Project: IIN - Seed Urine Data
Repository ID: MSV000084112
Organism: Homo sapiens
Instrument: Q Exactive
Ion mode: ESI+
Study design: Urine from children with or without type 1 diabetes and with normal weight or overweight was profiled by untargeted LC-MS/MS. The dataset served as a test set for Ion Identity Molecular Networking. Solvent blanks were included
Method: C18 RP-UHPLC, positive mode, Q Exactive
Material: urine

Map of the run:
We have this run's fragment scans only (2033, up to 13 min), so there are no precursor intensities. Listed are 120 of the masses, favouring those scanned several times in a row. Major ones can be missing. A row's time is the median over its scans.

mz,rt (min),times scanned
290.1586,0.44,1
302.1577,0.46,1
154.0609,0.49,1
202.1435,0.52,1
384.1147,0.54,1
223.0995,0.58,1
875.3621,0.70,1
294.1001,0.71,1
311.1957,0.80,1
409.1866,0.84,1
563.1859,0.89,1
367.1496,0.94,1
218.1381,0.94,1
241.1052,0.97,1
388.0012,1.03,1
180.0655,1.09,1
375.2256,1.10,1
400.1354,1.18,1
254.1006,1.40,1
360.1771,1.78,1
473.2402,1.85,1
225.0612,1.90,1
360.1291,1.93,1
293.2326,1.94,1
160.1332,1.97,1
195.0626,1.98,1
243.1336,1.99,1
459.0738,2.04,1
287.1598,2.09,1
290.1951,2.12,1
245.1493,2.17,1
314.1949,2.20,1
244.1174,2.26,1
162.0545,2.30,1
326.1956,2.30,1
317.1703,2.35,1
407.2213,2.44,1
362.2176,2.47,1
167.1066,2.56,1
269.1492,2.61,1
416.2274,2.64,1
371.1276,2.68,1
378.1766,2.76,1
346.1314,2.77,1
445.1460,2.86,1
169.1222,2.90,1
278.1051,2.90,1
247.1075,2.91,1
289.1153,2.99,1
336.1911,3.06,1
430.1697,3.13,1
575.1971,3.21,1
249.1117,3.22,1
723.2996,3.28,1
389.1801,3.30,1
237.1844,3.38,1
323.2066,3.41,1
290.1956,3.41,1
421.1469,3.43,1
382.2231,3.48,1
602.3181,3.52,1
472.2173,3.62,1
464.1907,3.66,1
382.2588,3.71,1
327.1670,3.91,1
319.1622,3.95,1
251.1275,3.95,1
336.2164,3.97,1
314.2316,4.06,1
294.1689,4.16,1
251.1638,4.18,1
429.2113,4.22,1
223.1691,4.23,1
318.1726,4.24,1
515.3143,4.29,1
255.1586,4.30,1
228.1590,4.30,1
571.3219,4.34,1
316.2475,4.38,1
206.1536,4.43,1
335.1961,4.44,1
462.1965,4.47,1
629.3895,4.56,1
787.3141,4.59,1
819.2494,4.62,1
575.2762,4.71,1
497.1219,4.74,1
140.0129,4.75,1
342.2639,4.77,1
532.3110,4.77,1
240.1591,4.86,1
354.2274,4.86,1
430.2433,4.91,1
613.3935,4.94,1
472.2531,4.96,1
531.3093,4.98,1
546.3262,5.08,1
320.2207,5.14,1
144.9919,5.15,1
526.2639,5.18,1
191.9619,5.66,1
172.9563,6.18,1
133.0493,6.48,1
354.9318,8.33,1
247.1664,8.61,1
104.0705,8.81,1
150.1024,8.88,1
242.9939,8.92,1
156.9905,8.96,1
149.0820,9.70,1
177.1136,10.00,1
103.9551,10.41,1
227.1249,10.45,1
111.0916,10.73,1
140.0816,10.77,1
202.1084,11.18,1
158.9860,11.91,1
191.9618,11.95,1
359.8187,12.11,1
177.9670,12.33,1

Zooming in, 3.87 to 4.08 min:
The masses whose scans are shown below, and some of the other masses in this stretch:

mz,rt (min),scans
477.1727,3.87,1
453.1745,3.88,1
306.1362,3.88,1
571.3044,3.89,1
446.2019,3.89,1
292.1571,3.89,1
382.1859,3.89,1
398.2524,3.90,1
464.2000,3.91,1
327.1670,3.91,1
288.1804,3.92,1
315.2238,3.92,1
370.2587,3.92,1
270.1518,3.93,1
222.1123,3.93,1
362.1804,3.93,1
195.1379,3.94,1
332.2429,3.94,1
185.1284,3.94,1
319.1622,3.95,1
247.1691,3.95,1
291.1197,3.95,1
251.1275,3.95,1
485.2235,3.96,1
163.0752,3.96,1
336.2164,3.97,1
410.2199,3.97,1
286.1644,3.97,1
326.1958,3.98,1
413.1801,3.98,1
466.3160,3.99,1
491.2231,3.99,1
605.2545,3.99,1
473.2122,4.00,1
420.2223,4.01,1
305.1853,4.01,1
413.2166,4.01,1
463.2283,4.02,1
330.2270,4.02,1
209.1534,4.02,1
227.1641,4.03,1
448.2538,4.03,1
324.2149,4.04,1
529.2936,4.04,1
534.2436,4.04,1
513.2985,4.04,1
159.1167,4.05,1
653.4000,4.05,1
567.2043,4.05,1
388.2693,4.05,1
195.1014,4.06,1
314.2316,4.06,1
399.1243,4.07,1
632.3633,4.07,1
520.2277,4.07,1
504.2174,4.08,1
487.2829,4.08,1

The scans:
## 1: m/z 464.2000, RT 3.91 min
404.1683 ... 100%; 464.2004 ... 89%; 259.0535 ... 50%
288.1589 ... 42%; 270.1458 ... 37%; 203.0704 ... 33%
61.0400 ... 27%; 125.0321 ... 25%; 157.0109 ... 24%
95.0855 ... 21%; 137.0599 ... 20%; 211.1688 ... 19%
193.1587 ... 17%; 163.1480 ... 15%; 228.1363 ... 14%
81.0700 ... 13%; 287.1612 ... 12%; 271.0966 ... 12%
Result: Fragments with one fitting formula: 163.1480 C12H19+, 137.0599 C8H9O2+, 95.0855 C7H11+, 81.0700 C6H9+.

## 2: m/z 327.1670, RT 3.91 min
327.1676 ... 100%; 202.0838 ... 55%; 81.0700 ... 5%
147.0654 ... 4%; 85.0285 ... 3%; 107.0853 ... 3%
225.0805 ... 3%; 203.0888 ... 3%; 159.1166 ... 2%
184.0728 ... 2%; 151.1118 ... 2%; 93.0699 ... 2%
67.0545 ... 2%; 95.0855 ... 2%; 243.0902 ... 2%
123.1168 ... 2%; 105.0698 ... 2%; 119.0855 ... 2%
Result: Fragments with one fitting formula: 107.0853 C8H11+, 85.0285 C4H5O2+, 81.0700 C6H9+.

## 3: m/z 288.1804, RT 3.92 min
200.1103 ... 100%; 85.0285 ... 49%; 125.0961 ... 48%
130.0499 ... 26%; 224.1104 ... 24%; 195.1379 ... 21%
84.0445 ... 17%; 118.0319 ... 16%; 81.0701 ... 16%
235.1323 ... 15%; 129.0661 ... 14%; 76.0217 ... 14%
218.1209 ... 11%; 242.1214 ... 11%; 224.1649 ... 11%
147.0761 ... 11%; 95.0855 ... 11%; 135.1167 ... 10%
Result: Best ion formula, uncertain: C14H26NO5+.
Peak formulas, by exact mass:
- 81.0701 C6H9+
- 84.0445 C4H6NO+
- 85.0285 C4H5O2+
- 95.0855 C7H11+ (loss of C7H15NO5)
- 125.0961 C8H13O+ (loss of C6H13NO4)
- 130.0499 C5H8NO3+ (loss of C9H18O2)
- 135.1167 C10H15+ (loss of C4H11NO5)
- 195.1379 C12H19O2+ (loss of C2H7NO3)
- 224.1649 C13H22NO2+ (loss of CH2O2 + H2O)
- 235.1323 C14H19O3+ (loss of 2 H2O + NH3)

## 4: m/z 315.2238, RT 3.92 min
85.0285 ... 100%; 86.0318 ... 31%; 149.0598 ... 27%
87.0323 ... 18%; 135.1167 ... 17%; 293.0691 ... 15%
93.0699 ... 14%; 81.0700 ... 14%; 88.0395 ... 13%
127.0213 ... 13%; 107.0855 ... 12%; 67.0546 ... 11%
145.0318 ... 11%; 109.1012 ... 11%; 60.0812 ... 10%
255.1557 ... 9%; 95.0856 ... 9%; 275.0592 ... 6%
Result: Fragments with one fitting formula: 109.1012 C8H13+, 107.0855 C8H11+, 95.0856 C7H11+, 93.0699 C7H9+, 88.0395 C3H6NO2+, 85.0285 C4H5O2+, 81.0700 C6H9+, 67.0546 C5H7+, 60.0812 C3H10N+. Often a marker: 85.0285 (the acylcarnitine marker); isomers are possible.

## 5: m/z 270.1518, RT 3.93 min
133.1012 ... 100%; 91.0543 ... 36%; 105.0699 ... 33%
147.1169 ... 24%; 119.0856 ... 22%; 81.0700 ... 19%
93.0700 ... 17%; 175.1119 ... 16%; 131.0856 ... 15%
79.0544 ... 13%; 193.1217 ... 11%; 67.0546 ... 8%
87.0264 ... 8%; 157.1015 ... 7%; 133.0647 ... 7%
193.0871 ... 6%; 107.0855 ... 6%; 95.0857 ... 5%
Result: Best ion formula, uncertain: C14H24NO2S+. Another ion of the same compound would help confirm this.
Peak formulas, by exact mass:
- 67.0546 C5H7+
- 79.0544 C6H7+ (loss of C8H17NO2S)
- 81.0700 C6H9+ (loss of C8H15NO2S)
- 87.0264 C4H7S+ (loss of C10H17NO2)
- 91.0543 C7H7+ (loss of C7H17NO2S)
- 93.0700 C7H9+ (loss of C7H15NO2S)
- 95.0857 C7H11+ (loss of C7H13NO2S)
- 105.0699 C8H9+ (loss of C6H15NO2S)
- 107.0855 C8H11+ (loss of C6H13NO2S)
- 119.0856 C9H11+ (loss of C5H13NO2S)
- 131.0856 C10H11+
- 133.0647 C9H9O+
- 133.1012 C10H13+ (loss of C4H11NO2S)
- 147.1169 C11H15+ (loss of C3H9NO2S)
- 157.1015 C12H13+
- 175.1119 C12H15O+
- 193.1217 C12H17O2+ (loss of C2H7NS)

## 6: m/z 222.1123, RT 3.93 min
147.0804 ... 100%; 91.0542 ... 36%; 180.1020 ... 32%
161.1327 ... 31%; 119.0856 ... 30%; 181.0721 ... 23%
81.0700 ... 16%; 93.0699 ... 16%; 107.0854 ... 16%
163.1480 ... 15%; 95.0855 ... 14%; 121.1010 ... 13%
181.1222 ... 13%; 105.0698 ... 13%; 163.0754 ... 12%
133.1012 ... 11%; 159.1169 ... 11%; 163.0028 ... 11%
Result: Likely formula C12H15NO3 ([M+H]+, ion C12H16NO3+).
Peak formulas, by exact mass:
- 81.0700 C6H9+ (loss of C6H7NO3)
- 91.0542 C7H7+ (loss of C5H9NO3)
- 93.0699 C7H9+ (loss of C5H7NO3)
- 95.0855 C7H11+ (loss of C5H5NO3)
- 105.0698 C8H9+ (loss of C4H7NO3)
- 107.0854 C8H11+ (loss of C4H5NO3)
- 119.0856 C9H11+ (loss of C3H5NO3)
- 121.1010 C9H13+ (loss of C3H3NO3)
- 133.1012 C10H13+ (loss of C2H3NO3)
- 147.0804 C10H11O+ (loss of C2H5NO2)
- 163.0754 C10H11O2+ (loss of C2H5NO)
- 180.1020 C10H14NO2+ (loss of C2H2O)

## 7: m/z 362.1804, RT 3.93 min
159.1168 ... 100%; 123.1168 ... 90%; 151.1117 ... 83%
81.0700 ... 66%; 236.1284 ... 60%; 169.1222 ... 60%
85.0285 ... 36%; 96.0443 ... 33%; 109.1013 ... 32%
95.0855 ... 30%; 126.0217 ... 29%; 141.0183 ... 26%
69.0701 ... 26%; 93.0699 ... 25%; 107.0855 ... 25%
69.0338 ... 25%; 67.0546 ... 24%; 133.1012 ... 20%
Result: Best ion formula, uncertain: C16H28NO8+.
Peak formulas, by exact mass:
- 67.0546 C5H7+
- 69.0338 C4H5O+
- 69.0701 C5H9+
- 81.0700 C6H9+
- 85.0285 C4H5O2+
- 93.0699 C7H9+
- 95.0855 C7H11+
- 107.0855 C8H11+
- 109.1013 C8H13+
- 123.1168 C9H15+
- 133.1012 C10H13+
- 141.0183 C6H5O4+
- 151.1117 C10H15O+
- 159.1168 C12H15+
- 169.1222 C10H17O2+ (loss of C6H11NO6)
- 236.1284 C13H18NO3+

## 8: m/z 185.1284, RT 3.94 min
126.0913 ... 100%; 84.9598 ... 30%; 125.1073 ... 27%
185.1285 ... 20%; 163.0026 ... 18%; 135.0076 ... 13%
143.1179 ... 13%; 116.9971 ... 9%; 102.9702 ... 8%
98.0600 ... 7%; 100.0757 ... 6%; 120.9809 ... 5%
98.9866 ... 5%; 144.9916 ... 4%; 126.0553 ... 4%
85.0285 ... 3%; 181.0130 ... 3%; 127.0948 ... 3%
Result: Likely formula C9H16N2O2 ([M+H]+, ion C9H17N2O2+).
Peak formulas, by exact mass:
- 98.0600 C5H8NO+ (loss of C4H9NO)
- 100.0757 C5H10NO+ (loss of C4H7NO)
- 125.1073 C7H13N2+ (loss of C2H4O2)
- 126.0913 C7H12NO+ (loss of C2H5NO)
- 143.1179 C7H15N2O+ (loss of C2H2O)
- 185.1285 C9H17N2O2+ (precursor)
Possible structures for C9H16N2O2 [M+H]+ (probability):
- 0.46 N-[3-(2-oxopyrrolidin-1-yl)propyl]acetamide, CC(=O)NCCCN1CCCC1=O
- 0.54 other

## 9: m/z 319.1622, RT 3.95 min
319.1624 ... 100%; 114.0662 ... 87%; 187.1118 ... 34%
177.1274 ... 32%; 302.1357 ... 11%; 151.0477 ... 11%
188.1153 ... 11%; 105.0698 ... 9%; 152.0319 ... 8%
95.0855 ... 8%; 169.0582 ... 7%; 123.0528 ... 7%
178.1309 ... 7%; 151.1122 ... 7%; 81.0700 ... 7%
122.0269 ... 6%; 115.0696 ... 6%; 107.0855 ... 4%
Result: The ion is C15H24N2NaO4+. Another ion of the same compound would help confirm this.

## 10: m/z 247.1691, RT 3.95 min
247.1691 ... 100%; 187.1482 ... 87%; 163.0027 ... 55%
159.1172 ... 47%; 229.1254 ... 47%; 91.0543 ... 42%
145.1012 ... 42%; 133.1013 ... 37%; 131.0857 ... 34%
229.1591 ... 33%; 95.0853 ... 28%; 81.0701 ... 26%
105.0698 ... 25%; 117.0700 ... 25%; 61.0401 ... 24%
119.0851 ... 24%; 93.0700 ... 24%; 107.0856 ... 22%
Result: The ion is C16H23O2+.
Peak formulas, by exact mass:
- 81.0701 C6H9+ (loss of C10H14O2)
- 91.0543 C7H7+ (loss of C9H16O2)
- 93.0700 C7H9+ (loss of C9H14O2)
- 95.0853 C7H11+ (loss of C9H12O2)
- 105.0698 C8H9+ (loss of C8H14O2)
- 107.0856 C8H11+ (loss of C8H12O2)
- 117.0700 C9H9+ (loss of C7H14O2)
- 119.0851 C9H11+ (loss of C7H12O2)
- 131.0857 C10H11+ (loss of C6H12O2)
- 133.1013 C10H13+ (loss of C6H10O2)
- 145.1012 C11H13+ (loss of C5H10O2)
- 159.1172 C12H15+ (loss of C4H8O2)
- 187.1482 C14H19+ (loss of C2H4O2)
- 229.1591 C16H21O+ (loss of H2O)
- 247.1691 C16H23O2+ (precursor)

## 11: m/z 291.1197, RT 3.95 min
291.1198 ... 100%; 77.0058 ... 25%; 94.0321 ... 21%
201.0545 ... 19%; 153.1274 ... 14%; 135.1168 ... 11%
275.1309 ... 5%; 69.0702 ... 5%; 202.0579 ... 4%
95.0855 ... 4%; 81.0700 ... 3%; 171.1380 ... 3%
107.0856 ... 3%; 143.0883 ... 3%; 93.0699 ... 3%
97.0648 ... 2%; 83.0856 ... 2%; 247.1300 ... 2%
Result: The ion is C14H20NaO5+. Another ion of the same compound would help confirm this.

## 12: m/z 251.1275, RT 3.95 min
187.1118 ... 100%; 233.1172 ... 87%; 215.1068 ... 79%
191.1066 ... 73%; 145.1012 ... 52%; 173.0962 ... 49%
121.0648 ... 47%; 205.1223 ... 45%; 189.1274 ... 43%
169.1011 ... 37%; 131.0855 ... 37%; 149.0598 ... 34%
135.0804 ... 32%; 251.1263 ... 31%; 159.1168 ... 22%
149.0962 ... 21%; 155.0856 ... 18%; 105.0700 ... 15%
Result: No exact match. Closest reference: parthenolide, C=C1C(=O)OC2C1CCC(C)=CCCC1(C)OC21 ([M+H]+ 249.1485), shifted by +1.9793 (+O -CH2). That gives C14H18O4 ([M+H]+). The link is tentative.
Peak formulas, by exact mass:
- 105.0700 C8H9+ (loss of C6H10O4)
- 121.0648 C8H9O+ (loss of C6H10O3)
- 131.0855 C10H11+ (loss of C4H8O4)
- 135.0804 C9H11O+ (loss of C5H8O3)
- 145.1012 C11H13+ (loss of C3H6O4)
- 149.0598 C9H9O2+ (loss of C5H10O2)
- 149.0962 C10H13O+ (loss of C4H6O3)
- 159.1168 C12H15+ (loss of C2H4O4)
- 173.0962 C12H13O+ (loss of C2H6O3)
- 187.1118 C13H15O+ (loss of CH2O2 + H2O)
- 189.1274 C13H17O+ (loss of CH2O3)
- 191.1066 C12H15O2+ (loss of C2H4O2)
- 205.1223 C13H17O2+ (loss of CH2O2)
- 215.1068 C14H15O2+ (loss of 2 H2O)
- 233.1172 C14H17O3+ (loss of H2O)
- 251.1263 C14H19O4+ (precursor)

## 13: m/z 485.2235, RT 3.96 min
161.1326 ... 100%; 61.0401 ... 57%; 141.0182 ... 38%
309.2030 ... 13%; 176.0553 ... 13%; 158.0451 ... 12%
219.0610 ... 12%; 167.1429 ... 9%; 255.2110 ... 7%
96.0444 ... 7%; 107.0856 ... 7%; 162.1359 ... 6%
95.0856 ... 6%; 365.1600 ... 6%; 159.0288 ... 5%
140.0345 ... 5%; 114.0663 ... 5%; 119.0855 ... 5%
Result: Tentative formulas, best first: C21H33N4O9+ 0.12. Fragments with one fitting formula: 167.1429 C11H19O+, 161.1326 C12H17+, 159.0288 C6H7O5+, 140.0345 C6H6NO3+, 107.0856 C8H11+, 96.0444 C5H6NO+, 95.0856 C7H11+.

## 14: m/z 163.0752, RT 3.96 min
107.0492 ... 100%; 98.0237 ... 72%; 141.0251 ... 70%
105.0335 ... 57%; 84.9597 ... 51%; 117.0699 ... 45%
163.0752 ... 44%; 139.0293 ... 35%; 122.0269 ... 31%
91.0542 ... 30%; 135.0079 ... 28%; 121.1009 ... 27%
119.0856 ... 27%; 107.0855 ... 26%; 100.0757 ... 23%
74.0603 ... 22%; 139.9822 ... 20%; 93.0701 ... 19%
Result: The ion is C10H11O2+.

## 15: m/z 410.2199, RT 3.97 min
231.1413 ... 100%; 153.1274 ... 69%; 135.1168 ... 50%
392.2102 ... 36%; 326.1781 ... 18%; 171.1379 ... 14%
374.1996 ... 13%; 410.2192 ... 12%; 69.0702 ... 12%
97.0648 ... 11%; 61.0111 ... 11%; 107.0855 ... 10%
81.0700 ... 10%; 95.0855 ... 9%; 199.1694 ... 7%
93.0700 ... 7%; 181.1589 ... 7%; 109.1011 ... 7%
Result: Likely formula C18H35NO7S ([M+H]+, ion C18H36NO7S+).
Peak formulas, by exact mass:
- 61.0111 C2H5S+
- 69.0702 C5H9+
- 81.0700 C6H9+
- 93.0700 C7H9+
- 95.0855 C7H11+
- 97.0648 C6H9O+
- 107.0855 C8H11+
- 109.1011 C8H13+
- 135.1168 C10H15+
- 153.1274 C10H17O+
- 171.1379 C10H19O2+
- 181.1589 C12H21O+
- 199.1694 C12H23O2+
- 231.1413 C12H23O2S+ (loss of C6H13NO5)
- 326.1781 C17H28NO3S+
- 374.1996 C18H32NO5S+ (loss of 2 H2O)
- 392.2102 C18H34NO6S+ (loss of H2O)
- 410.2192 C18H36NO7S+ (precursor)

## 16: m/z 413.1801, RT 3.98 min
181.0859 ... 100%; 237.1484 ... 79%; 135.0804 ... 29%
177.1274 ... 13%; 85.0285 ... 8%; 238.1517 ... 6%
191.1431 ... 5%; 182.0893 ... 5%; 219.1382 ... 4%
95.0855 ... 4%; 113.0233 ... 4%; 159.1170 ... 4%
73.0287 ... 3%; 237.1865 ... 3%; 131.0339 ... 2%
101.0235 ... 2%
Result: Tentative formulas, best first: C20H29O9+ 0.87. If right, neutral C20H28O9, [M+H]+. Assuming C20H29O9+: peaks explained: 237.1484 C14H21O3+, 219.1382 C14H19O2+, 191.1431 C13H19O+, 181.0859 C10H13O3+, 177.1274 C12H17O+, 135.0804 C9H11O+, 85.0285 C4H5O2+. Losses from the precursor: C6H8O6 to 237.1484.

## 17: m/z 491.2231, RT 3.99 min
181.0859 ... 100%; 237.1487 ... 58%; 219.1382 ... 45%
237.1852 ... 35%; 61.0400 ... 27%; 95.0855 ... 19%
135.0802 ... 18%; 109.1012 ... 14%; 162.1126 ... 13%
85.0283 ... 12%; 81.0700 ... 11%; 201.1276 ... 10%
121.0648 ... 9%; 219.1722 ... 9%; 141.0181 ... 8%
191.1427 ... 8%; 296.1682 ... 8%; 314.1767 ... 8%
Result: Tentative formulas, best first: C21H35N2O11+ 0.59. Assuming C21H35N2O11+: fragments: 237.1852 C15H25O2+, 237.1487 C14H21O3+, 219.1382 C14H19O2+, 201.1276 C14H17O+, 191.1427 C13H19O+, 181.0859 C10H13O3+, 162.1126 C7H16NO3+, 141.0181 C6H5O4+, 135.0802 C9H11O+, 121.0648 C8H9O+, 109.1012 C8H13+, 95.0855 C7H11+, 85.0283 C4H5O2+, 81.0700 C6H9+.

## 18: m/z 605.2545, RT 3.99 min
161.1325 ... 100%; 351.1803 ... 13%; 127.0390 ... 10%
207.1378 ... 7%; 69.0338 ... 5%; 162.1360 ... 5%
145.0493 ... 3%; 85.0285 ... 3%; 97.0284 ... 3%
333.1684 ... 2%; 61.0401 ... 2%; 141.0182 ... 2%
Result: Tentative formulas, best first: C26H41N2O14+ 0.39. Fragments with one fitting formula: 161.1325 C12H17+, 127.0390 C6H7O3+, 69.0338 C4H5O+.

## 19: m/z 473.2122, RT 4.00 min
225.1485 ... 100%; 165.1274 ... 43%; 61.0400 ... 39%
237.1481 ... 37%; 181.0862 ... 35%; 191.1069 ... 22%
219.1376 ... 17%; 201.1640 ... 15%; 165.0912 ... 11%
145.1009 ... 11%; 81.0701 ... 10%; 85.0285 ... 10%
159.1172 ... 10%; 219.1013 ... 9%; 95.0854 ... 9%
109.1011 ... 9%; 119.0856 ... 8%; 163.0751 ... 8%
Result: Tentative formulas, best first: C21H33N2O10+ 0.63. Assuming C21H33N2O10+: assigned ions: 237.1481 C14H21O3+, 225.1485 C13H21O3+, 219.1376 C14H19O2+, 219.1013 C13H15O3+, 201.1640 C15H21+, 191.1069 C12H15O2+, 181.0862 C10H13O3+, 165.1274 C11H17O+, 165.0912 C10H13O2+, 163.0751 C10H11O2+, 159.1172 C12H15+, 145.1009 C11H13+, 119.0856 C9H11+, 109.1011 C8H13+, 95.0854 C7H11+, 85.0285 C4H5O2+, 81.0701 C6H9+.

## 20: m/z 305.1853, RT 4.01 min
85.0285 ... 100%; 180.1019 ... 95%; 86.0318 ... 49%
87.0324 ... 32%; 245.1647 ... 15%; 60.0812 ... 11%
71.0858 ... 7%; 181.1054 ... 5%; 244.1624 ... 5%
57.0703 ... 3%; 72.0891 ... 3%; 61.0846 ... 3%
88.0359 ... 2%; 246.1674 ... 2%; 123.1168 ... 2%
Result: Best ion formula, uncertain: C17H25N2O3+.
Peak formulas, by exact mass:
- 60.0812 C3H10N+
- 71.0858 C5H11+
- 85.0285 C4H5O2+
- 180.1019 C10H14NO2+ (loss of C7H11NO)
- 245.1647 C15H21N2O+ (loss of C2H4O2)

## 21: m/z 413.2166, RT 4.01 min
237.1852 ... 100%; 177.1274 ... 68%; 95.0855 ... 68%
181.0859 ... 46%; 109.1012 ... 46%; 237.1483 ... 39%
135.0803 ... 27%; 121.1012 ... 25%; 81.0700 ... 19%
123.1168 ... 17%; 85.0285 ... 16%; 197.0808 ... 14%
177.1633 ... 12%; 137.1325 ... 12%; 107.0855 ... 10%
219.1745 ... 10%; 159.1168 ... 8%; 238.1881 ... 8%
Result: Likely formula C21H32O8 ([M+H]+, ion C21H33O8+).
Peak formulas, by exact mass:
- 81.0700 C6H9+
- 85.0285 C4H5O2+
- 95.0855 C7H11+
- 107.0855 C8H11+
- 109.1012 C8H13+
- 121.1012 C9H13+
- 123.1168 C9H15+
- 135.0803 C9H11O+
- 137.1325 C10H17+
- 159.1168 C12H15+
- 177.1274 C12H17O+
- 177.1633 C13H21+
- 181.0859 C10H13O3+
- 197.0808 C10H13O4+
- 219.1745 C15H23O+ (loss of C6H10O7)
- 237.1483 C14H21O3+ (loss of C7H12O5)
- 237.1852 C15H25O2+ (loss of C6H8O6)

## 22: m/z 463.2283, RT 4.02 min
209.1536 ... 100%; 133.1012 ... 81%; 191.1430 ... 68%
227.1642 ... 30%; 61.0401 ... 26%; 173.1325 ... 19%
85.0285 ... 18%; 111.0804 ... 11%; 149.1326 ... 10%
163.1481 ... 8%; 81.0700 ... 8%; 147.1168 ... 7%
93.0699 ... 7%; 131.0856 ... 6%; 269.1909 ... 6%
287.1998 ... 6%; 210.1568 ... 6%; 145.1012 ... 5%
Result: Tentative formulas, best first: C20H35N2O10+ 0.58. Assuming C20H35N2O10+: fragments: 287.1998 C19H27O2+, 269.1909 C19H25O+, 227.1642 C13H23O3+, 209.1536 C13H21O2+, 191.1430 C13H19O+, 173.1325 C13H17+, 163.1481 C12H19+, 149.1326 C11H17+, 147.1168 C11H15+, 145.1012 C11H13+, 133.1012 C10H13+, 131.0856 C10H11+, 111.0804 C7H11O+, 93.0699 C7H9+, 85.0285 C4H5O2+, 81.0700 C6H9+.

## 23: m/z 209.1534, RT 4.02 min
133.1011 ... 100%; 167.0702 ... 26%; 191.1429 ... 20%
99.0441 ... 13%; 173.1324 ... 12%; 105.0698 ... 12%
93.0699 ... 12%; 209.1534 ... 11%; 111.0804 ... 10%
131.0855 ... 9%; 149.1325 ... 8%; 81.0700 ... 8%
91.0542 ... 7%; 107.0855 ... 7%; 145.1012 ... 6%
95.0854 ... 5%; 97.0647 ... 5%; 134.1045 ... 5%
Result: The ion is C13H21O2+.
Peak formulas, by exact mass:
- 81.0700 C6H9+ (loss of C7H12O2)
- 91.0542 C7H7+ (loss of C6H14O2)
- 93.0699 C7H9+ (loss of C6H12O2)
- 95.0854 C7H11+ (loss of C6H10O2)
- 97.0647 C6H9O+ (loss of C7H12O)
- 99.0441 C5H7O2+ (loss of C8H14)
- 105.0698 C8H9+ (loss of C5H12O2)
- 107.0855 C8H11+ (loss of C5H10O2)
- 111.0804 C7H11O+ (loss of C6H10O)
- 131.0855 C10H11+
- 133.1011 C10H13+ (loss of C3H8O2)
- 145.1012 C11H13+
- 149.1325 C11H17+ (loss of C2H4O2)
- 173.1324 C13H17+ (loss of 2 H2O)
- 191.1429 C13H19O+ (loss of H2O)
- 209.1534 C13H21O2+ (precursor)

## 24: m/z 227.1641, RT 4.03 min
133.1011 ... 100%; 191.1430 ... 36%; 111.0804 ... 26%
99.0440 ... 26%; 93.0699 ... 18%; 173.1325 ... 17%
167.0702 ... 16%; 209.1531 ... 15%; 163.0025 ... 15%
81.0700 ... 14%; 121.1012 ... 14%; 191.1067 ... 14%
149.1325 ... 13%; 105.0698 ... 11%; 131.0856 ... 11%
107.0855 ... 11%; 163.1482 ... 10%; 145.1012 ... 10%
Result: Likely formula C13H22O3 ([M+H]+, ion C13H23O3+).
Peak formulas, by exact mass:
- 81.0700 C6H9+ (loss of C7H14O3)
- 93.0699 C7H9+ (loss of C6H14O3)
- 99.0440 C5H7O2+ (loss of C8H16O)
- 105.0698 C8H9+
- 107.0855 C8H11+ (loss of C5H12O3)
- 111.0804 C7H11O+ (loss of C6H12O2)
- 121.1012 C9H13+ (loss of C4H10O3)
- 131.0856 C10H11+
- 133.1011 C10H13+
- 145.1012 C11H13+
- 149.1325 C11H17+ (loss of C2H6O3)
- 163.1482 C12H19+ (loss of CH2O2 + H2O)
- 173.1325 C13H17+ (loss of 3 H2O)
- 191.1430 C13H19O+ (loss of 2 H2O)
- 209.1531 C13H21O2+ (loss of H2O)

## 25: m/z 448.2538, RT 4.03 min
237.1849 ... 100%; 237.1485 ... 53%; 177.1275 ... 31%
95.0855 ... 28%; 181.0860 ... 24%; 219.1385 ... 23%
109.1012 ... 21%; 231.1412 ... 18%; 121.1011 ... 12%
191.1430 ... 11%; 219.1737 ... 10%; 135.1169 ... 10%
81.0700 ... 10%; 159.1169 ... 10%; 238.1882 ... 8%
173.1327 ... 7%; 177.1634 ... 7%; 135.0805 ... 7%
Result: Likely formula C21H34O9 ([M+NH4]+, ion C21H38NO9+).
Peak formulas, by exact mass:
- 81.0700 C6H9+
- 95.0855 C7H11+
- 109.1012 C8H13+
- 121.1011 C9H13+
- 135.0805 C9H11O+
- 135.1169 C10H15+
- 159.1169 C12H15+
- 173.1327 C13H17+
- 177.1275 C12H17O+
- 177.1634 C13H21+
- 181.0860 C10H13O3+
- 191.1430 C13H19O+
- 219.1385 C14H19O2+
- 219.1737 C15H23O+
- 237.1485 C14H21O3+
- 237.1849 C15H25O2+

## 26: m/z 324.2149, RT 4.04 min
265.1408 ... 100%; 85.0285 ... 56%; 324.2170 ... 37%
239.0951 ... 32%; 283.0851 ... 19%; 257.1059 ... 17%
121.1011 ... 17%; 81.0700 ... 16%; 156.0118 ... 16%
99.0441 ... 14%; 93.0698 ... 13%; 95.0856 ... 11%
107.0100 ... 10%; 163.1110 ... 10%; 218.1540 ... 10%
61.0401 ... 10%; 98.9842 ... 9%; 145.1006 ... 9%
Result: Best ion formula, uncertain: C18H30NO4+.

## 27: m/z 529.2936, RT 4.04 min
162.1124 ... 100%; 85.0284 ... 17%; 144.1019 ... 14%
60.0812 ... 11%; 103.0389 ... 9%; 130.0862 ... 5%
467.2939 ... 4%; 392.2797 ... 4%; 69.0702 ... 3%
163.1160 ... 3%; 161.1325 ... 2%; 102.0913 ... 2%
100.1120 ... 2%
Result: Tentative formulas, best first: C26H45N2O7S+ 0.67. Assuming C26H45N2O7S+: fragments: 467.2939 C25H43N2O4S+, 162.1124 C7H16NO3+, 144.1019 C7H14NO2+, 130.0862 C6H12NO2+, 103.0389 C4H7O3+, 85.0284 C4H5O2+, 60.0812 C3H10N+.

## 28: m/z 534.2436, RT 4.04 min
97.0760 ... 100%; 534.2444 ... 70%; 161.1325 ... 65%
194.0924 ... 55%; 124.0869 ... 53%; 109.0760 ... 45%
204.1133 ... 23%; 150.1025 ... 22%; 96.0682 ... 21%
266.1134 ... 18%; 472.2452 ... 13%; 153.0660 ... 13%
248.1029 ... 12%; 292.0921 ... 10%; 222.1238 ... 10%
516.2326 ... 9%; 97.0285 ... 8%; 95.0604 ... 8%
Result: Best ion formula, uncertain: C26H36N3O9+.
Peak formulas, by exact mass:
- 95.0604 C5H7N2+
- 97.0285 C5H5O2+
- 97.0760 C5H9N2+
- 109.0760 C6H9N2+
- 124.0869 C6H10N3+
- 150.1025 C8H12N3+
- 153.0660 C7H9N2O2+
- 161.1325 C12H17+
- 194.0924 C9H12N3O2+
- 204.1133 C11H14N3O+
- 222.1238 C11H16N3O2+
- 248.1029 C12H14N3O3+
- 266.1134 C12H16N3O4+
- 292.0921 C13H14N3O5+
- 472.2452 C25H34N3O6+ (loss of CH2O3)
- 516.2326 C26H34N3O8+ (loss of H2O)
- 534.2444 C26H36N3O9+ (precursor)

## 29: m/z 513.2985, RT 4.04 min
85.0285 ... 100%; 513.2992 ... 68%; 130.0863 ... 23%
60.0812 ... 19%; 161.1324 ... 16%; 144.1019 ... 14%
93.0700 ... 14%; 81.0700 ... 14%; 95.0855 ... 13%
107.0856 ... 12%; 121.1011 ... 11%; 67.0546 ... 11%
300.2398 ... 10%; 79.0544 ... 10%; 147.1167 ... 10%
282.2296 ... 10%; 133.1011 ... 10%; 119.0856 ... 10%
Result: Tentative formulas, best first: C26H45N2O6S+ 0.57. Assuming C26H45N2O6S+: fragments: 161.1324 C12H17+, 147.1167 C11H15+, 144.1019 C7H14NO2+, 133.1011 C10H13+, 130.0863 C6H12NO2+, 121.1011 C9H13+, 119.0856 C9H11+, 107.0856 C8H11+, 95.0855 C7H11+, 93.0700 C7H9+, 85.0285 C4H5O2+, 81.0700 C6H9+, 79.0544 C6H7+, 67.0546 C5H7+, 60.0812 C3H10N+.

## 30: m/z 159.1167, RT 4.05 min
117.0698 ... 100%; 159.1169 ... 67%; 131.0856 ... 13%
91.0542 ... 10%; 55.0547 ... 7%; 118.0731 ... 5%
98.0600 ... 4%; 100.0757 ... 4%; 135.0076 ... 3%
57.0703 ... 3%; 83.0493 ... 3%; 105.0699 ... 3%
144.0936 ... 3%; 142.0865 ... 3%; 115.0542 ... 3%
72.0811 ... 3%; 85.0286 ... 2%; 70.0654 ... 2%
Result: The ion is C12H15+.
Peak formulas, by exact mass:
- 55.0547 C4H7+ (loss of C8H8)
- 91.0542 C7H7+ (loss of C5H8)
- 117.0698 C9H9+ (loss of C3H6)
- 131.0856 C10H11+ (loss of C2H4)
- 159.1169 C12H15+ (precursor)
Possible structures for C12H16O [M+H-H2O]+ (probability):
- 0.03 2,2,3-trimethyl-1,3-dihydroinden-1-ol, CC1c2ccccc2C(O)C1(C)C
- 0.03 4,4-dimethyl-2,3-dihydro-1H-naphthalen-1-ol, CC1(C)CCC(O)c2ccccc21
- 0.03 7-methyl-6,7,8,9-tetrahydro-5H-benzo[7]annulen-5-ol, CC1CCc2ccccc2C(O)C1
- 0.03 1,2-dimethyl-3,4-dihydro-2H-naphthalen-1-ol, CC1CCc2ccccc2C1(C)O
- 0.88 other

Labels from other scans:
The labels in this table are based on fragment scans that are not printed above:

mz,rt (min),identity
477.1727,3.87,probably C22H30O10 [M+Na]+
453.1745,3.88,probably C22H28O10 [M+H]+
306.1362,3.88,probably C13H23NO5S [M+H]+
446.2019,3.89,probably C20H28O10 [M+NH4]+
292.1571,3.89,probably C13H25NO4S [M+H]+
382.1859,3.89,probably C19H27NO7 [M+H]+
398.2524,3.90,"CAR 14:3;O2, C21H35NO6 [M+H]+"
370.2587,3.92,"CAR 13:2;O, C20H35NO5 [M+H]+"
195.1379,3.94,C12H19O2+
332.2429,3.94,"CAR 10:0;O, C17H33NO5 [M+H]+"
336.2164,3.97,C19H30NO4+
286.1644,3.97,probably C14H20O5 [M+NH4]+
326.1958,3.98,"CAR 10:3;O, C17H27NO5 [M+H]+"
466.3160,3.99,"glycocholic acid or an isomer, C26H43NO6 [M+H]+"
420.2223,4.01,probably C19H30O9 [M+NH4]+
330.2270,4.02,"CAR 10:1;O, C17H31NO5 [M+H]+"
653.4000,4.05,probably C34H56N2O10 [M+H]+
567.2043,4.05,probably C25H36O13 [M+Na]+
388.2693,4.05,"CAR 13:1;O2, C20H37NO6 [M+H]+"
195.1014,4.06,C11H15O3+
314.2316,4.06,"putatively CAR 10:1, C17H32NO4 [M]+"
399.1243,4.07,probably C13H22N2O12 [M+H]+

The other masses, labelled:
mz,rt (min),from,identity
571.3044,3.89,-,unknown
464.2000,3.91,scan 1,unknown
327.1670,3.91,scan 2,unknown
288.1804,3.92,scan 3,tentatively C14H26NO5+
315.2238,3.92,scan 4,unknown
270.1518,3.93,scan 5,tentatively C14H24NO2S+
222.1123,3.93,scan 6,probably C12H15NO3 [M+H]+
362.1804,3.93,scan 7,tentatively C16H28NO8+
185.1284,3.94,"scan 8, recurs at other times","probably C9H16N2O2 [M+H]+ (perhaps background, or a peak's tail)"
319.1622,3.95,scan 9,probably C15H24N2NaO4+
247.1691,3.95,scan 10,C16H23O2+
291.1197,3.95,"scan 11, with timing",probably [M+Na]+ of the molecule that gives 286.1644 (C14H20O5)
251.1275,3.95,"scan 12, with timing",probably [M+H-H2O]+ of the molecule that gives 286.1644 (C14H20O5)
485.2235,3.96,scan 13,unknown
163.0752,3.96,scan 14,probably C10H11O2+
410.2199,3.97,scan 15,probably C18H35NO7S [M+H]+
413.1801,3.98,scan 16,unknown
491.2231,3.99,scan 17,unknown
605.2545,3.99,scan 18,unknown
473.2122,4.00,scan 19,unknown
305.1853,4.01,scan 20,tentatively C17H25N2O3+
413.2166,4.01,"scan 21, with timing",probably [M+H-H2O]+ of the molecule that gives 448.2538 (C21H34O9)
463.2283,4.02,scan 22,unknown
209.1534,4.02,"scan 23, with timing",probably [M+H-H2O]+ of the molecule that gives 227.1641 (C13H22O3)
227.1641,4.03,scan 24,probably C13H22O3 [M+H]+
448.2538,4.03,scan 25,probably C21H34O9 [M+NH4]+
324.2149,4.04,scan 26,tentatively C18H30NO4+
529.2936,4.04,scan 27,unknown
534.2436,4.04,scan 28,tentatively C26H36N3O9+
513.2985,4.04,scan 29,unknown
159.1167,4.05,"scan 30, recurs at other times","C12H15+ (perhaps background, or a peak's tail)"
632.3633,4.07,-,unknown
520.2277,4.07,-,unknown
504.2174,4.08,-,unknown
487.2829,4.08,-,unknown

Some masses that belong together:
- At 3.97 min, 3 masses probably come from one molecule, C14H20O5: 286.1644 [M+NH4]+, 291.1197 [M+Na]+ and 251.1275 [M+H-H2O]+.
- At 4.03 min, 2 masses probably come from one molecule, C13H22O3: 227.1641 [M+H]+ and 209.1534 [M+H-H2O]+.
- At 4.03 min, 2 masses probably come from one molecule, C21H34O9: 448.2538 [M+NH4]+ and 413.2166 [M+H-H2O]+.